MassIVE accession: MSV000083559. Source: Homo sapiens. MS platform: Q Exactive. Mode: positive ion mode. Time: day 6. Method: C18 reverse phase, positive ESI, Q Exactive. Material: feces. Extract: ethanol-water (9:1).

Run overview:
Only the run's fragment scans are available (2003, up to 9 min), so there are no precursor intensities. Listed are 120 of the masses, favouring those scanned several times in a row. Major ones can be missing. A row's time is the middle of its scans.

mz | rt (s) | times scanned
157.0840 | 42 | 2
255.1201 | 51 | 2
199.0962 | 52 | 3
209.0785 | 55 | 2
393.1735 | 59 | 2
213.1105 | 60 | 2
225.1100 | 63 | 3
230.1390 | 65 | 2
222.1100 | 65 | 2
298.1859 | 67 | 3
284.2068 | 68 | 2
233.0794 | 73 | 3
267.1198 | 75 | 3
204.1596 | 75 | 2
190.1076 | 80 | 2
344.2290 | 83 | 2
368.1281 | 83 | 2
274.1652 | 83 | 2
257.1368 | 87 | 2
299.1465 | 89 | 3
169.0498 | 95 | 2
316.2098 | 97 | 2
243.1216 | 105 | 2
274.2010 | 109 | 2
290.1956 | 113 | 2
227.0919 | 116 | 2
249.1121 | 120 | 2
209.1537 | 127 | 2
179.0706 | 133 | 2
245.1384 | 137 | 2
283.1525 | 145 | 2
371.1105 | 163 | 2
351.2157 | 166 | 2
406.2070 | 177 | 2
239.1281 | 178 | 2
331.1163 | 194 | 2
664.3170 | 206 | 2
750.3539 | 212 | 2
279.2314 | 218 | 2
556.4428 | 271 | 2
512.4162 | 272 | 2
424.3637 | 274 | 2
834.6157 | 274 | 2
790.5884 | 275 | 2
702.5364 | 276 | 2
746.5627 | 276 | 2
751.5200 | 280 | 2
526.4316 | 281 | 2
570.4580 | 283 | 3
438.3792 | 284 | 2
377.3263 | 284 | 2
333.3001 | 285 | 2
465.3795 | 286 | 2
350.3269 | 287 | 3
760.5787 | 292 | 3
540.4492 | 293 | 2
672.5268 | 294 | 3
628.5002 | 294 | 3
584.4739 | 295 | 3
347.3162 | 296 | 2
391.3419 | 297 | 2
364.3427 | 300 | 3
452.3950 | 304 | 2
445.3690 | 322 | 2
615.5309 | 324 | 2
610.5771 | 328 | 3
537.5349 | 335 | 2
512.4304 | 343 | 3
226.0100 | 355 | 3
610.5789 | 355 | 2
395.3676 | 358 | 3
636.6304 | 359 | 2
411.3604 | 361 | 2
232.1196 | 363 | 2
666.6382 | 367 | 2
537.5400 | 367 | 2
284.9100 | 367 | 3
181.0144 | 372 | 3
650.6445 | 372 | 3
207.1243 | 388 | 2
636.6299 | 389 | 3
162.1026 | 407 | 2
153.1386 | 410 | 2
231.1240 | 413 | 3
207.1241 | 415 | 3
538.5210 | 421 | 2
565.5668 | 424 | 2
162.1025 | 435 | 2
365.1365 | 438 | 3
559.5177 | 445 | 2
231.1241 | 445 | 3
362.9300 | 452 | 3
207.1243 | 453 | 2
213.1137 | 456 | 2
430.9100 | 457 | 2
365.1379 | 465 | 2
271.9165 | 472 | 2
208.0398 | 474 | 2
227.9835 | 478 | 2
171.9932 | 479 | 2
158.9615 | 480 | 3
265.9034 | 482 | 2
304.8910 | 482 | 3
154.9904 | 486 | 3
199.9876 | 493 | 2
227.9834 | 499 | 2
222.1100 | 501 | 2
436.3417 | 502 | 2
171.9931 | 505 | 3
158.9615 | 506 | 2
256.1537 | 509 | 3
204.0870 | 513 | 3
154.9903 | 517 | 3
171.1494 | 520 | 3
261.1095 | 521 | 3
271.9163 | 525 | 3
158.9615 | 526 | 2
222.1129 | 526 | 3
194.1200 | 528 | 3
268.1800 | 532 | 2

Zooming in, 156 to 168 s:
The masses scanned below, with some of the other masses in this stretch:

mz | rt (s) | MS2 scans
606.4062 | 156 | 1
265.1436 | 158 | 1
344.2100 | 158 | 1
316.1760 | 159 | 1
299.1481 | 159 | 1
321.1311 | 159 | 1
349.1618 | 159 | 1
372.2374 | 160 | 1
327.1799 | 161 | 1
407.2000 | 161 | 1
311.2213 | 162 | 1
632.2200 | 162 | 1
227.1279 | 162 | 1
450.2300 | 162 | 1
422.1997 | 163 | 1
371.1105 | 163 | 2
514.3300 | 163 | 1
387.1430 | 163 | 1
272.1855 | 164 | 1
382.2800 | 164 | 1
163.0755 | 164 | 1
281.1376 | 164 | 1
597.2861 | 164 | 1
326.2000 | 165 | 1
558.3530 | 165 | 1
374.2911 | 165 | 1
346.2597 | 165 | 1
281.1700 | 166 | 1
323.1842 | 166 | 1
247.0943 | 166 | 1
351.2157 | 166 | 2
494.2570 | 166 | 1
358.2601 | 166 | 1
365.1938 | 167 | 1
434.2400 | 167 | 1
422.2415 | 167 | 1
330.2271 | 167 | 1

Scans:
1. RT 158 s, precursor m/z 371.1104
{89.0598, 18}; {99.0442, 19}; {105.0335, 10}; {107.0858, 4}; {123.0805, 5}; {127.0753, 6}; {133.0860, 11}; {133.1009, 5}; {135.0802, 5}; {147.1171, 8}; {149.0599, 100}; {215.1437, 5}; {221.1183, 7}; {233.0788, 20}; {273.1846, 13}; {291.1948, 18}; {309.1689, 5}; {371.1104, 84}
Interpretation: Ion C18H20NaO7+, likely [M+Na]+ of C18H20O7; structure open.
Peak formulas, by exact mass:
- m/z 89.0598 C4H9O2+
- m/z 99.0442 C5H7O2+
- m/z 105.0335 C7H5O+
- m/z 107.0858 C8H11+
- m/z 123.0805 C8H11O+
- m/z 127.0753 C7H11O2+
- m/z 133.0860 C6H13O3+
- m/z 133.1009 C10H13+
- m/z 135.0802 C9H11O+
- m/z 147.1171 C11H15+
- m/z 149.0599 C9H9O2+
- m/z 215.1437 C15H19O+
- m/z 221.1183 C13H17O3+
- m/z 233.0788 C11H14NaO4+
- m/z 371.1104 C18H20NaO7+ precursor

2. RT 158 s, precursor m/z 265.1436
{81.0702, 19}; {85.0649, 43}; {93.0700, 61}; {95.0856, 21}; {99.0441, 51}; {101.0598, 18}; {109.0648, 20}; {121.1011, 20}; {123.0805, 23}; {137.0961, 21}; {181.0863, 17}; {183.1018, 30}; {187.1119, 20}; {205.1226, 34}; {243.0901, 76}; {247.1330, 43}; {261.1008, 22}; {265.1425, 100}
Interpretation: Ion formula C15H21O4+; adduct and structure open.
Peak formulas, by exact mass:
- m/z 81.0702 C6H9+
- m/z 85.0649 C5H9O+
- m/z 93.0700 C7H9+
- m/z 95.0856 C7H11+
- m/z 99.0441 C5H7O2+
- m/z 101.0598 C5H9O2+
- m/z 109.0648 C7H9O+
- m/z 121.1011 C9H13+
- m/z 123.0805 C8H11O+
- m/z 137.0961 C9H13O+
- m/z 181.0863 C10H13O3+
- m/z 183.1018 C10H15O3+
- m/z 187.1119 C13H15O+
- m/z 205.1226 C13H17O2+
- m/z 247.1330 C15H19O3+
- m/z 265.1425 C15H21O4+ precursor

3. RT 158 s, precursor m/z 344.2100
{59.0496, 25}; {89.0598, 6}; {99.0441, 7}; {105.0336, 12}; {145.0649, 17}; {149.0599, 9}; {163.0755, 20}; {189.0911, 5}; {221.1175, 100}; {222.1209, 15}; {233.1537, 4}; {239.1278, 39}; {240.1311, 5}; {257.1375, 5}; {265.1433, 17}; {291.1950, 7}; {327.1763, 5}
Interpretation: By mass alone: 99.0441 C5H7O2+, 89.0598 C4H9O2+, 59.0496 C3H7O+. Formula: undetermined. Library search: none.

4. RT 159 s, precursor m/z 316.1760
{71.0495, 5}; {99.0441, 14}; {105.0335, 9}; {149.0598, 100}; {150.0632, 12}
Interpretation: Likely 2-[2-[2-(2-hydroxyethoxy)ethoxy]ethoxy]ethyl benzoate, O=C(OCCOCCOCCOCCO)c1ccccc1 (C15H22O6, [M+NH4]+).
Peak formulas, by exact mass:
- m/z 71.0495 C4H7O+
- m/z 99.0441 C5H7O2+
- m/z 105.0335 C7H5O+ benzoyl
- m/z 149.0598 C9H9O2+ (*CCOC(=O)c1ccccc1)
Possible structures for C15H22O6 [M+NH4]+ (probability):
- 2-[2-[2-(2-hydroxyethoxy)ethoxy]ethoxy]ethyl benzoate, O=C(OCCOCCOCCOCCO)c1ccccc1 0.74
- none of these 0.26

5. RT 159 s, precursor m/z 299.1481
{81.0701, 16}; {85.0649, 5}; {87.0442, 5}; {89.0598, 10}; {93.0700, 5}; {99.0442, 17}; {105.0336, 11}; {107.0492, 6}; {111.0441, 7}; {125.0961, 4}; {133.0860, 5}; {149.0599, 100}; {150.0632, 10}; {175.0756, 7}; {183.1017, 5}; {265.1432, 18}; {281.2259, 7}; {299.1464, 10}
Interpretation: Ion C15H23O6+, likely [M+H]+ of C15H22O6; structure open.
Peak formulas, by exact mass:
- m/z 81.0701 C6H9+
- m/z 85.0649 C5H9O+
- m/z 87.0442 C4H7O2+
- m/z 89.0598 C4H9O2+
- m/z 93.0700 C7H9+
- m/z 99.0442 C5H7O2+
- m/z 105.0336 C7H5O+
- m/z 107.0492 C7H7O+
- m/z 111.0441 C6H7O2+
- m/z 125.0961 C8H13O+
- m/z 133.0860 C6H13O3+
- m/z 149.0599 C9H9O2+
- m/z 183.1017 C10H15O3+
- m/z 299.1464 C15H23O6+ precursor
Possible structures for C15H22O6 [M+H]+ (probability):
- 2-[2-[2-(2-hydroxyethoxy)ethoxy]ethoxy]ethyl benzoate, O=C(OCCOCCOCCOCCO)c1ccccc1 0.49
- O=C(c1ccccc1)C(O)COCCOCCOCCO 0.04
- none of these 0.47

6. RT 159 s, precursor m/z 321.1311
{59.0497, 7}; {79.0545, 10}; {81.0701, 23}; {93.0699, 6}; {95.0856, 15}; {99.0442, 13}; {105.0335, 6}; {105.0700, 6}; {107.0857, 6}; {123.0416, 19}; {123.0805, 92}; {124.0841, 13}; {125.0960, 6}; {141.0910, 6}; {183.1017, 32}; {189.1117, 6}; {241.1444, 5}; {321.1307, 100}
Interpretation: Appears at about the same time as scan 4, and the two masses fit one molecule, C15H22O6, as [M+NH4]+ there and [M+Na]+ here. The ion is then C15H22NaO6+.
Peak formulas, by exact mass:
- m/z 59.0497 C3H7O+
- m/z 79.0545 C6H7+
- m/z 81.0701 C6H9+
- m/z 93.0699 C7H9+
- m/z 95.0856 C7H11+
- m/z 99.0442 C5H7O2+
- m/z 105.0335 C7H5O+
- m/z 105.0700 C8H9+
- m/z 107.0857 C8H11+
- m/z 123.0416 C5H8NaO2+
- m/z 123.0805 C8H11O+
- m/z 125.0960 C8H13O+
- m/z 141.0910 C8H13O2+
- m/z 183.1017 C10H15O3+
- m/z 189.1117 C9H17O4+
- m/z 241.1444 C13H21O4+
- m/z 321.1307 C15H22NaO6+ precursor

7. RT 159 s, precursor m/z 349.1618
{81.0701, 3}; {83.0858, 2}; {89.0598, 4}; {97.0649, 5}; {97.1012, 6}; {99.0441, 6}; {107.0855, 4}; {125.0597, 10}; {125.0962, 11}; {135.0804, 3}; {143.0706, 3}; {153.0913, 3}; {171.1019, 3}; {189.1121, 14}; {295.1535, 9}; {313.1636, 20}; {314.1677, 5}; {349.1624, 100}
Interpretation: Ion C17H26NaO6+, likely [M+Na]+ of C17H26O6; structure open.
Peak formulas, by exact mass:
- m/z 81.0701 C6H9+
- m/z 83.0858 C6H11+
- m/z 89.0598 C4H9O2+
- m/z 97.0649 C6H9O+
- m/z 97.1012 C7H13+
- m/z 99.0441 C5H7O2+
- m/z 107.0855 C8H11+
- m/z 125.0597 C7H9O2+
- m/z 125.0962 C8H13O+
- m/z 135.0804 C9H11O+
- m/z 143.0706 C7H11O3+
- m/z 153.0913 C9H13O2+
- m/z 171.1019 C9H15O3+
- m/z 189.1121 C9H17O4+
- m/z 295.1535 C16H23O5+
- m/z 349.1624 C17H26NaO6+ precursor

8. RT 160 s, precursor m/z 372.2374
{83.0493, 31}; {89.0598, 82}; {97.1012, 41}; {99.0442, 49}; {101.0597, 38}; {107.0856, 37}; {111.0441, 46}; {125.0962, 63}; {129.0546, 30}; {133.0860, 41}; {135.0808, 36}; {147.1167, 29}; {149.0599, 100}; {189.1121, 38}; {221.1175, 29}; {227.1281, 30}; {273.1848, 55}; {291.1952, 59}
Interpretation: Ion C19H34NO6+, likely [M+NH4]+ of C19H30O6; structure open. A better scan would help confirm this.
Peak formulas, by exact mass:
- m/z 83.0493 C5H7O+
- m/z 89.0598 C4H9O2+
- m/z 97.1012 C7H13+
- m/z 99.0442 C5H7O2+
- m/z 101.0597 C5H9O2+
- m/z 107.0856 C8H11+
- m/z 111.0441 C6H7O2+
- m/z 125.0962 C8H13O+
- m/z 129.0546 C6H9O3+
- m/z 133.0860 C6H13O3+
- m/z 135.0808 C9H11O+
- m/z 147.1167 C11H15+
- m/z 149.0599 C9H9O2+
- m/z 189.1121 C9H17O4+
- m/z 227.1281 C12H19O4+
- m/z 273.1848 C18H25O2+
- m/z 291.1952 C18H27O3+

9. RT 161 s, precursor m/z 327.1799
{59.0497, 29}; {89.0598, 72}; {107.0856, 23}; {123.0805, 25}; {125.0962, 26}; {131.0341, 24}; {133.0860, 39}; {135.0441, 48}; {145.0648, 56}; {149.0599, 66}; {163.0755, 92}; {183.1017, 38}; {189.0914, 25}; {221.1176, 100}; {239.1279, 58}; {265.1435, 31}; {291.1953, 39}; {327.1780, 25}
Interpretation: Comes out with scan 7, and together they fit one molecule, C17H26O6, as [M+Na]+ there and [M+H]+ here. So this ion is probably C17H27O6+.
Peak formulas, by exact mass:
- m/z 59.0497 C3H7O+
- m/z 89.0598 C4H9O2+
- m/z 107.0856 C8H11+
- m/z 123.0805 C8H11O+
- m/z 125.0962 C8H13O+
- m/z 131.0341 C5H7O4+
- m/z 133.0860 C6H13O3+
- m/z 135.0441 C8H7O2+
- m/z 145.0648 C10H9O+
- m/z 149.0599 C9H9O2+
- m/z 163.0755 C10H11O2+
- m/z 183.1017 C10H15O3+
- m/z 221.1176 C13H17O3+
- m/z 239.1279 C13H19O4+
- m/z 265.1435 C15H21O4+
- m/z 327.1780 C17H27O6+ precursor

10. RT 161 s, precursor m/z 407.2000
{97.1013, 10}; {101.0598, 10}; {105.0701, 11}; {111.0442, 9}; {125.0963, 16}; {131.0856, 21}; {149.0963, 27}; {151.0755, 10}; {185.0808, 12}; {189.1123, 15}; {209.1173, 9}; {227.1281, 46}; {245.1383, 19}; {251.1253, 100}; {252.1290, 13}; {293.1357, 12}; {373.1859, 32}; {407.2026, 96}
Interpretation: By mass alone: 149.0963 C10H13O+, 131.0856 C10H11+, 125.0963 C8H13O+, 111.0442 C6H7O2+, 105.0701 C8H9+, 101.0598 C5H9O2+, 97.1013 C7H13+. Formula: undetermined. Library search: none.

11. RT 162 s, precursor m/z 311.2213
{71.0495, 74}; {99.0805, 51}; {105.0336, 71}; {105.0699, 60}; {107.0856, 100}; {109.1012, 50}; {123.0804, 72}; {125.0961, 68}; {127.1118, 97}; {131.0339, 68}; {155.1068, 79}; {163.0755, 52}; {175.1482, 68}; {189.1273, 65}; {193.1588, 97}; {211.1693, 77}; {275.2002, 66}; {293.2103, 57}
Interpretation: Ion formula C18H31O4+; adduct and structure open.
Peak formulas, by exact mass:
- m/z 71.0495 C4H7O+
- m/z 99.0805 C6H11O+
- m/z 105.0336 C7H5O+
- m/z 105.0699 C8H9+
- m/z 107.0856 C8H11+
- m/z 109.1012 C8H13+
- m/z 123.0804 C8H11O+
- m/z 125.0961 C8H13O+
- m/z 127.1118 C8H15O+
- m/z 131.0339 C5H7O4+
- m/z 155.1068 C9H15O2+
- m/z 163.0755 C10H11O2+
- m/z 175.1482 C13H19+
- m/z 193.1588 C13H21O+
- m/z 211.1693 C13H23O2+
- m/z 275.2002 C18H27O2+
- m/z 293.2103 C18H29O3+

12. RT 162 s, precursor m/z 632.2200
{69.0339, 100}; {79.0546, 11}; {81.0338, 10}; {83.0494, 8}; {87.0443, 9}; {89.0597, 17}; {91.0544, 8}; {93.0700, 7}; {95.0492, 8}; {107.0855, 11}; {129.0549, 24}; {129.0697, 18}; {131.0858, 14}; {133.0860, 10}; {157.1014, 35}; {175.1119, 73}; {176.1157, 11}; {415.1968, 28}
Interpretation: Candidate ion formulas, none certain: C27H38NO16+, score 0.77. Top candidate: [M+NH4]+ of C27H34O16. Assuming C27H38NO16+: fragment formulas: 415.1968 C20H31O9+, 175.1119 C12H15O+, 157.1014 C12H13+, 133.0860 C6H13O3+, 131.0858 C10H11+, 129.0697 C10H9+, 129.0549 C6H9O3+, 107.0855 C8H11+, 95.0492 C6H7O+, 93.0700 C7H9+, 91.0544 C7H7+, 89.0597 C4H9O2+, 87.0443 C4H7O2+, 83.0494 C5H7O+, 81.0338 C5H5O+, 79.0546 C6H7+, 69.0339 C4H5O+. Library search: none.

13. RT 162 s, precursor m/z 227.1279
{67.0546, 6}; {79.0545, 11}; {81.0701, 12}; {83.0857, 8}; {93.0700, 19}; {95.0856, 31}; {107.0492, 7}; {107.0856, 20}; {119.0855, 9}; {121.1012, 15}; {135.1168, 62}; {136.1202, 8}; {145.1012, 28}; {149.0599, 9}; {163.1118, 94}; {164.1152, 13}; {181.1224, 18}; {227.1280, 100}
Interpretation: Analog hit: Dodecanedioic acid | O=C(O)CCCCCCCCCCC(=O)O | [M+H]+ | delta -4.0313 | -H4. (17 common, 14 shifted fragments) Formula C12H18O4, [M+H]+. Treat the relationship as a lead only.
Peak formulas, by exact mass:
- m/z 67.0546 C5H7+
- m/z 79.0545 C6H7+
- m/z 81.0701 C6H9+
- m/z 83.0857 C6H11+
- m/z 93.0700 C7H9+
- m/z 95.0856 C7H11+
- m/z 107.0492 C7H7O+
- m/z 107.0856 C8H11+
- m/z 119.0855 C9H11+
- m/z 121.1012 C9H13+
- m/z 135.1168 C10H15+
- m/z 145.1012 C11H13+
- m/z 163.1118 C11H15O+
- m/z 181.1224 C11H17O2+
- m/z 227.1280 C12H19O4+ precursor

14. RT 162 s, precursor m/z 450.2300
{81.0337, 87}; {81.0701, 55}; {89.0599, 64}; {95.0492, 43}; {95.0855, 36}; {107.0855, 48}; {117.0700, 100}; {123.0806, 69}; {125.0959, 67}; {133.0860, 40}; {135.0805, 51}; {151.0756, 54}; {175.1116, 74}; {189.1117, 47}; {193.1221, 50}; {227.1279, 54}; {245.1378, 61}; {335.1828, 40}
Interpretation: Candidate ion formulas, none certain: C24H36NO5S+, score 0.64. Assuming C24H36NO5S+: assigned ions: 335.1828 C23H27S+, 245.1378 C12H21O5+, 227.1279 C12H19O4+, 193.1221 C12H17O2+, 189.1117 C9H17O4+, 175.1116 C12H15O+, 151.0756 C9H11O2+, 135.0805 C9H11O+, 125.0959 C8H13O+, 123.0806 C8H11O+, 117.0700 C9H9+, 107.0855 C8H11+, 95.0855 C7H11+, 95.0492 C6H7O+, 81.0701 C6H9+, 81.0337 C5H5O+. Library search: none.

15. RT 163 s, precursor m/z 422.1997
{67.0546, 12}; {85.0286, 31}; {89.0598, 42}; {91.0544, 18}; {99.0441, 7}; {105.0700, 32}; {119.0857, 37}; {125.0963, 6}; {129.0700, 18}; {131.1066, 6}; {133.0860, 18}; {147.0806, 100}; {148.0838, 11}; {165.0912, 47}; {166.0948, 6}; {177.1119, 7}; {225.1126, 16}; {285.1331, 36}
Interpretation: By mass alone: 133.0860 C6H13O3+, 129.0700 C10H9+, 125.0963 C8H13O+, 119.0857 C9H11+, 105.0700 C8H9+, 99.0441 C5H7O2+, 91.0544 C7H7+, 89.0598 C4H9O2+, 85.0286 C4H5O2+, 67.0546 C5H7+. Often a marker: 133.0860 (polyethylene glycol unit), 91.0544 (benzyl or tropylium), 89.0598 (polyethylene glycol unit); isomers are possible. Candidate ion formulas, none certain: C16H33NNaO10+, score 0.11. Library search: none. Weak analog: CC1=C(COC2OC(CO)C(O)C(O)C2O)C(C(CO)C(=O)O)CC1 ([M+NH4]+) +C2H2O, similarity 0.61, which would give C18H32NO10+.

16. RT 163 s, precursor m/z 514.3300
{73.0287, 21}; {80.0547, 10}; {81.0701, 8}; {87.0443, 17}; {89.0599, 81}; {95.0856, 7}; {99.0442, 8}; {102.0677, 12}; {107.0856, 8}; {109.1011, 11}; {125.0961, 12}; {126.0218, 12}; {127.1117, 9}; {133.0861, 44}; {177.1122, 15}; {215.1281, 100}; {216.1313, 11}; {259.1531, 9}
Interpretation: Candidate ion formulas, none certain: C27H49NO6P+, score 0.68. Top candidate: [M+H]+ of C27H48NO6P. Assuming C27H49NO6P+: fragment formulas: 127.1117 C8H15O+, 125.0961 C8H13O+, 109.1011 C8H13+, 107.0856 C8H11+, 99.0442 C5H7O2+, 95.0856 C7H11+, 87.0443 C4H7O2+, 81.0701 C6H9+, 73.0287 C3H5O2+. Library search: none.

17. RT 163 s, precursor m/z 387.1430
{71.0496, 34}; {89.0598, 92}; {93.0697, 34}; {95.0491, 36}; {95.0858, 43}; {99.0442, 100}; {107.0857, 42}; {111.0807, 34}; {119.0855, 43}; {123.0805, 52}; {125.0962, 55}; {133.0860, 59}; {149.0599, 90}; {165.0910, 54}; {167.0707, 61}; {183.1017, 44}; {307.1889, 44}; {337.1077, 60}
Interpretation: Ion C21H23O7+, likely [M+H]+ of C21H22O7; structure open.
Peak formulas, by exact mass:
- m/z 71.0496 C4H7O+
- m/z 89.0598 C4H9O2+
- m/z 93.0697 C7H9+
- m/z 95.0491 C6H7O+
- m/z 95.0858 C7H11+
- m/z 99.0442 C5H7O2+
- m/z 107.0857 C8H11+
- m/z 111.0807 C7H11O+
- m/z 119.0855 C9H11+
- m/z 123.0805 C8H11O+
- m/z 125.0962 C8H13O+
- m/z 133.0860 C6H13O3+
- m/z 149.0599 C9H9O2+
- m/z 165.0910 C10H13O2+
- m/z 167.0707 C9H11O3+
- m/z 183.1017 C10H15O3+
- m/z 337.1077 C20H17O5+

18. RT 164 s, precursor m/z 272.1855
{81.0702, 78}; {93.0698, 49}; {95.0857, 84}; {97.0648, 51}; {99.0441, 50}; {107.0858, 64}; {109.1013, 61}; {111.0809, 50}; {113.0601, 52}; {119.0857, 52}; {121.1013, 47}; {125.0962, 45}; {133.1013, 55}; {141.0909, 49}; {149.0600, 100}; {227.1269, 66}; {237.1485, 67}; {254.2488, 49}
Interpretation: Ion formula C14H26NO4+; adduct and structure open.
Peak formulas, by exact mass:
- m/z 81.0702 C6H9+
- m/z 93.0698 C7H9+
- m/z 95.0857 C7H11+
- m/z 97.0648 C6H9O+
- m/z 99.0441 C5H7O2+
- m/z 107.0858 C8H11+
- m/z 109.1013 C8H13+
- m/z 111.0809 C7H11O+
- m/z 113.0601 C6H9O2+
- m/z 119.0857 C9H11+
- m/z 121.1013 C9H13+
- m/z 125.0962 C8H13O+
- m/z 133.1013 C10H13+
- m/z 141.0909 C8H13O2+
- m/z 149.0600 C9H9O2+
- m/z 227.1269 C12H19O4+
- m/z 237.1485 C14H21O3+

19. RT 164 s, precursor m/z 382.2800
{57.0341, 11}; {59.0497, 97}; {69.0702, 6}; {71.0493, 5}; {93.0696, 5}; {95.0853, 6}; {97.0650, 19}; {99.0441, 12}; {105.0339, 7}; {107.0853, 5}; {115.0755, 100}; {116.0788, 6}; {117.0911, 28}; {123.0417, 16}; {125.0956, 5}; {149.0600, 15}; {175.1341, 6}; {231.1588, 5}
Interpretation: Ion C18H40NO7+, likely [M+NH4]+ of C18H36O7; structure open. Likely class: Organooxygen compounds.
Peak formulas, by exact mass:
- m/z 57.0341 C3H5O+
- m/z 59.0497 C3H7O+
- m/z 69.0702 C5H9+
- m/z 71.0493 C4H7O+
- m/z 93.0696 C7H9+
- m/z 95.0853 C7H11+
- m/z 97.0650 C6H9O+
- m/z 99.0441 C5H7O2+
- m/z 105.0339 C7H5O+
- m/z 107.0853 C8H11+
- m/z 115.0755 C6H11O2+
- m/z 117.0911 C6H13O2+
- m/z 125.0956 C8H13O+
- m/z 149.0600 C9H9O2+

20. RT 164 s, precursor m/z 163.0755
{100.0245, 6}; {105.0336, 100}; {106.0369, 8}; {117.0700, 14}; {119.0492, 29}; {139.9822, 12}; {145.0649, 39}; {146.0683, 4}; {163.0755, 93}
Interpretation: Ion formula C10H11O2+; adduct and structure open. Possibly formed in the source.
Peak formulas, by exact mass:
- m/z 105.0336 C7H5O+
- m/z 117.0700 C9H9+
- m/z 119.0492 C8H7O+
- m/z 145.0649 C10H9O+
- m/z 163.0755 C10H11O2+ precursor

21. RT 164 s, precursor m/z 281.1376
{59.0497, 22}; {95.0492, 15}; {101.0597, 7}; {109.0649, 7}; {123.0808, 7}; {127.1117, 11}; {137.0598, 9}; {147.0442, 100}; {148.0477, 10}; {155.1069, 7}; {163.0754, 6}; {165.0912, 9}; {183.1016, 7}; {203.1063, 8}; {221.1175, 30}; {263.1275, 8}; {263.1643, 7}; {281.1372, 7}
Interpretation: Ion C15H21O5+, likely [M+H]+ of C15H20O5; structure open.
Peak formulas, by exact mass:
- m/z 59.0497 C3H7O+
- m/z 95.0492 C6H7O+
- m/z 101.0597 C5H9O2+
- m/z 109.0649 C7H9O+
- m/z 123.0808 C8H11O+
- m/z 127.1117 C8H15O+
- m/z 137.0598 C8H9O2+
- m/z 147.0442 C9H7O2+
- m/z 155.1069 C9H15O2+
- m/z 163.0754 C10H11O2+
- m/z 165.0912 C10H13O2+
- m/z 183.1016 C10H15O3+
- m/z 203.1063 C13H15O2+
- m/z 221.1175 C13H17O3+
- m/z 263.1275 C15H19O4+
- m/z 281.1372 C15H21O5+ precursor
Possible structures for C15H20O5 [M+H]+ (probability):
- Phaseic acid, CC(C=CC1(O)C2(C)COC1(C)CC(=O)C2)=CC(=O)O 0.31
- none of these 0.69

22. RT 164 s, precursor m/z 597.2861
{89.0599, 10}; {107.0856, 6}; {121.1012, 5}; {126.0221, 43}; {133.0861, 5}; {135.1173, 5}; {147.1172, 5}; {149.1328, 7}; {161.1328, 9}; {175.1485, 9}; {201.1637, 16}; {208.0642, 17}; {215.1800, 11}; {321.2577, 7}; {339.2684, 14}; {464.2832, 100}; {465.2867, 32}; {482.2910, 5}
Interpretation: Ion formula C26H49N2O9S2+; adduct and structure open.

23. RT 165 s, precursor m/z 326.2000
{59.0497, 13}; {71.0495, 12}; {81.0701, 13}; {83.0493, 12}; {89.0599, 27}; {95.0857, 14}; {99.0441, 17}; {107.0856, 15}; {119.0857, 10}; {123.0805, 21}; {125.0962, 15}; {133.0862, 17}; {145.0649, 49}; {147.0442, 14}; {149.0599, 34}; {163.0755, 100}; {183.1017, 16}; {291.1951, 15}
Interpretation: By mass alone: 133.0862 C6H13O3+, 125.0962 C8H13O+, 123.0805 C8H11O+, 119.0857 C9H11+, 107.0856 C8H11+, 99.0441 C5H7O2+, 95.0857 C7H11+, 89.0599 C4H9O2+, 83.0493 C5H7O+, 81.0701 C6H9+, 71.0495 C4H7O+, 59.0497 C3H7O+. Often a marker: 133.0862 (polyethylene glycol unit), 89.0599 (polyethylene glycol unit); isomers are possible. Candidate ion formulas, none certain: C14H32NO5S+, score 0.14. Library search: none.

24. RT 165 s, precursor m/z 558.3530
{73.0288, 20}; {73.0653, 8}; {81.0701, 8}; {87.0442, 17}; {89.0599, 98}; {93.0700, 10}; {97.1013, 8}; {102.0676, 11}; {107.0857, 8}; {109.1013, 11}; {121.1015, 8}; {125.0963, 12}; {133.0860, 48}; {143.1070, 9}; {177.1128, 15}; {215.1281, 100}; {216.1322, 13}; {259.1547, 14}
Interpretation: By mass alone: 143.1070 C8H15O2+, 133.0860 C6H13O3+, 125.0963 C8H13O+, 121.1015 C9H13+, 109.1013 C8H13+, 107.0857 C8H11+, 97.1013 C7H13+, 93.0700 C7H9+, 89.0599 C4H9O2+, 87.0442 C4H7O2+, 81.0701 C6H9+, 73.0653 C4H9O+, 73.0288 C3H5O2+. Often a marker: 133.0860 (polyethylene glycol unit), 89.0599 (polyethylene glycol unit); isomers are possible. Formula: undetermined. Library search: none.

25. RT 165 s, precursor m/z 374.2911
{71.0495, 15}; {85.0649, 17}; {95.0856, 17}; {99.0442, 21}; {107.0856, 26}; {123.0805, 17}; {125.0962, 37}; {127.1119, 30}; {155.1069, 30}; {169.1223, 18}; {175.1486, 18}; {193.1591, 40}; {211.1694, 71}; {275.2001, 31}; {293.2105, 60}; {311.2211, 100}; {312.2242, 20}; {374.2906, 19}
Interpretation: Ion C20H40NO5+, likely [M+NH4]+ of C20H36O5; structure open. A better scan would help confirm this.
Peak formulas, by exact mass:
- m/z 71.0495 C4H7O+
- m/z 85.0649 C5H9O+
- m/z 95.0856 C7H11+
- m/z 99.0442 C5H7O2+
- m/z 107.0856 C8H11+
- m/z 123.0805 C8H11O+
- m/z 125.0962 C8H13O+
- m/z 127.1119 C8H15O+
- m/z 155.1069 C9H15O2+
- m/z 169.1223 C10H17O2+
- m/z 175.1486 C13H19+
- m/z 193.1591 C13H21O+
- m/z 211.1694 C13H23O2+
- m/z 275.2001 C18H27O2+
- m/z 293.2105 C18H29O3+
- m/z 311.2211 C18H31O4+
- m/z 374.2906 C20H40NO5+ precursor

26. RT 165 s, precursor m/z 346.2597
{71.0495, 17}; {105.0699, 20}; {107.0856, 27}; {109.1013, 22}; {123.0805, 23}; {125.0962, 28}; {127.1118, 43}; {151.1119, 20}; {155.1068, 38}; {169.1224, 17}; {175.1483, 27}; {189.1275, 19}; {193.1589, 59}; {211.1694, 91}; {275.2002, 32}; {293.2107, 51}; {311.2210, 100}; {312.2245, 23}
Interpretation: Ion C18H36NO5+, likely [M+NH4]+ of C18H32O5; structure open.
Peak formulas, by exact mass:
- m/z 71.0495 C4H7O+
- m/z 105.0699 C8H9+
- m/z 107.0856 C8H11+
- m/z 109.1013 C8H13+
- m/z 123.0805 C8H11O+
- m/z 125.0962 C8H13O+
- m/z 127.1118 C8H15O+
- m/z 151.1119 C10H15O+
- m/z 155.1068 C9H15O2+
- m/z 169.1224 C10H17O2+
- m/z 175.1483 C13H19+
- m/z 189.1275 C13H17O+
- m/z 211.1694 C13H23O2+
- m/z 275.2002 C18H27O2+
- m/z 293.2107 C18H29O3+
- m/z 311.2210 C18H31O4+

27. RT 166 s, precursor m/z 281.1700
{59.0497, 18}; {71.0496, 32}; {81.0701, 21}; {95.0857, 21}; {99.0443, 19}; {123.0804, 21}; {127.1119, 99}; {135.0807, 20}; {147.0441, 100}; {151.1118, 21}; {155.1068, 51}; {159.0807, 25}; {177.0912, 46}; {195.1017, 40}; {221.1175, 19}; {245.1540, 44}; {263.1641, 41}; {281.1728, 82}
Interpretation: By mass alone: 151.1118 C10H15O+, 135.0807 C9H11O+, 127.1119 C8H15O+, 95.0857 C7H11+, 81.0701 C6H9+, 71.0496 C4H7O+, 59.0497 C3H7O+. Formula: undetermined. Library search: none.

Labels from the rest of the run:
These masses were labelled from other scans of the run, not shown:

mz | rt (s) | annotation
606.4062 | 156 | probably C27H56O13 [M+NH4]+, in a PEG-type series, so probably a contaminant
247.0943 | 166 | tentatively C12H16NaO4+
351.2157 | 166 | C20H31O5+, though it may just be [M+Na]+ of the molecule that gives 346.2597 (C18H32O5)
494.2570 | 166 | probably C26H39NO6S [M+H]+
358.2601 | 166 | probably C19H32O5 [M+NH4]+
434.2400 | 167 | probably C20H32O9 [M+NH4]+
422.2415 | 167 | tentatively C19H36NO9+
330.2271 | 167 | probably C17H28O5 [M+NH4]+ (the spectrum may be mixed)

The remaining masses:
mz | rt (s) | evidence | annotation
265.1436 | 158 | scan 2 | C15H21O4+
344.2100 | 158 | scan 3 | unknown
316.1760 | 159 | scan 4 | likely 2-[2-[2-(2-hydroxyethoxy)ethoxy]ethoxy]ethyl benzoate, C15H22O6 [M+NH4]+, usually a lab contaminant
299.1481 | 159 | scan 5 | probably C15H22O6 [M+H]+
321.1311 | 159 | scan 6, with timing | probably [M+Na]+ of the molecule that gives 316.1760 (C15H22O6), usually a lab contaminant
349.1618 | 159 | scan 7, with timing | probably [M+Na]+ of the molecule that gives 327.1799 (C17H26O6)
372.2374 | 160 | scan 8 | probably C19H30O6 [M+NH4]+
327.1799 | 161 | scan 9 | probably C17H26O6 [M+H]+
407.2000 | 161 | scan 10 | unknown
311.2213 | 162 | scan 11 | C18H31O4+
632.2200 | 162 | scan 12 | unknown
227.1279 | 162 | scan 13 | probably C12H18O4 [M+H]+
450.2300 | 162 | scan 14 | unknown
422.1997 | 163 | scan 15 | unknown
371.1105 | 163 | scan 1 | probably C18H20O7 [M+Na]+
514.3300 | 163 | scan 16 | unknown
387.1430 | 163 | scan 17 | probably C21H22O7 [M+H]+
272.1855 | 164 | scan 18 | C14H26NO4+
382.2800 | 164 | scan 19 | probably C18H36O7 [M+NH4]+
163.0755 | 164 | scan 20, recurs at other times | C10H11O2+ (perhaps background, or a peak's tail)
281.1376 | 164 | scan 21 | probably C15H20O5 [M+H]+
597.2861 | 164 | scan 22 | probably C26H49N2O9S2+
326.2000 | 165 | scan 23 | unknown
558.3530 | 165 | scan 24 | unknown
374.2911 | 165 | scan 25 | probably C20H36O5 [M+NH4]+
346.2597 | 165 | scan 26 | probably C18H32O5 [M+NH4]+
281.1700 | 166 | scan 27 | unknown
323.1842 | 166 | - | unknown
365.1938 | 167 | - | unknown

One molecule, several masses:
- At 159 s, 2 masses probably come from one molecule, likely 2-[2-[2-(2-hydroxyethoxy)ethoxy]ethoxy]ethyl benzoate (C15H22O6), usually a lab contaminant: 316.1760 [M+NH4]+ and 321.1311 [M+Na]+.
- At 161 s, 2 masses probably come from one molecule, C17H26O6: 327.1799 [M+H]+ and 349.1618 [M+Na]+.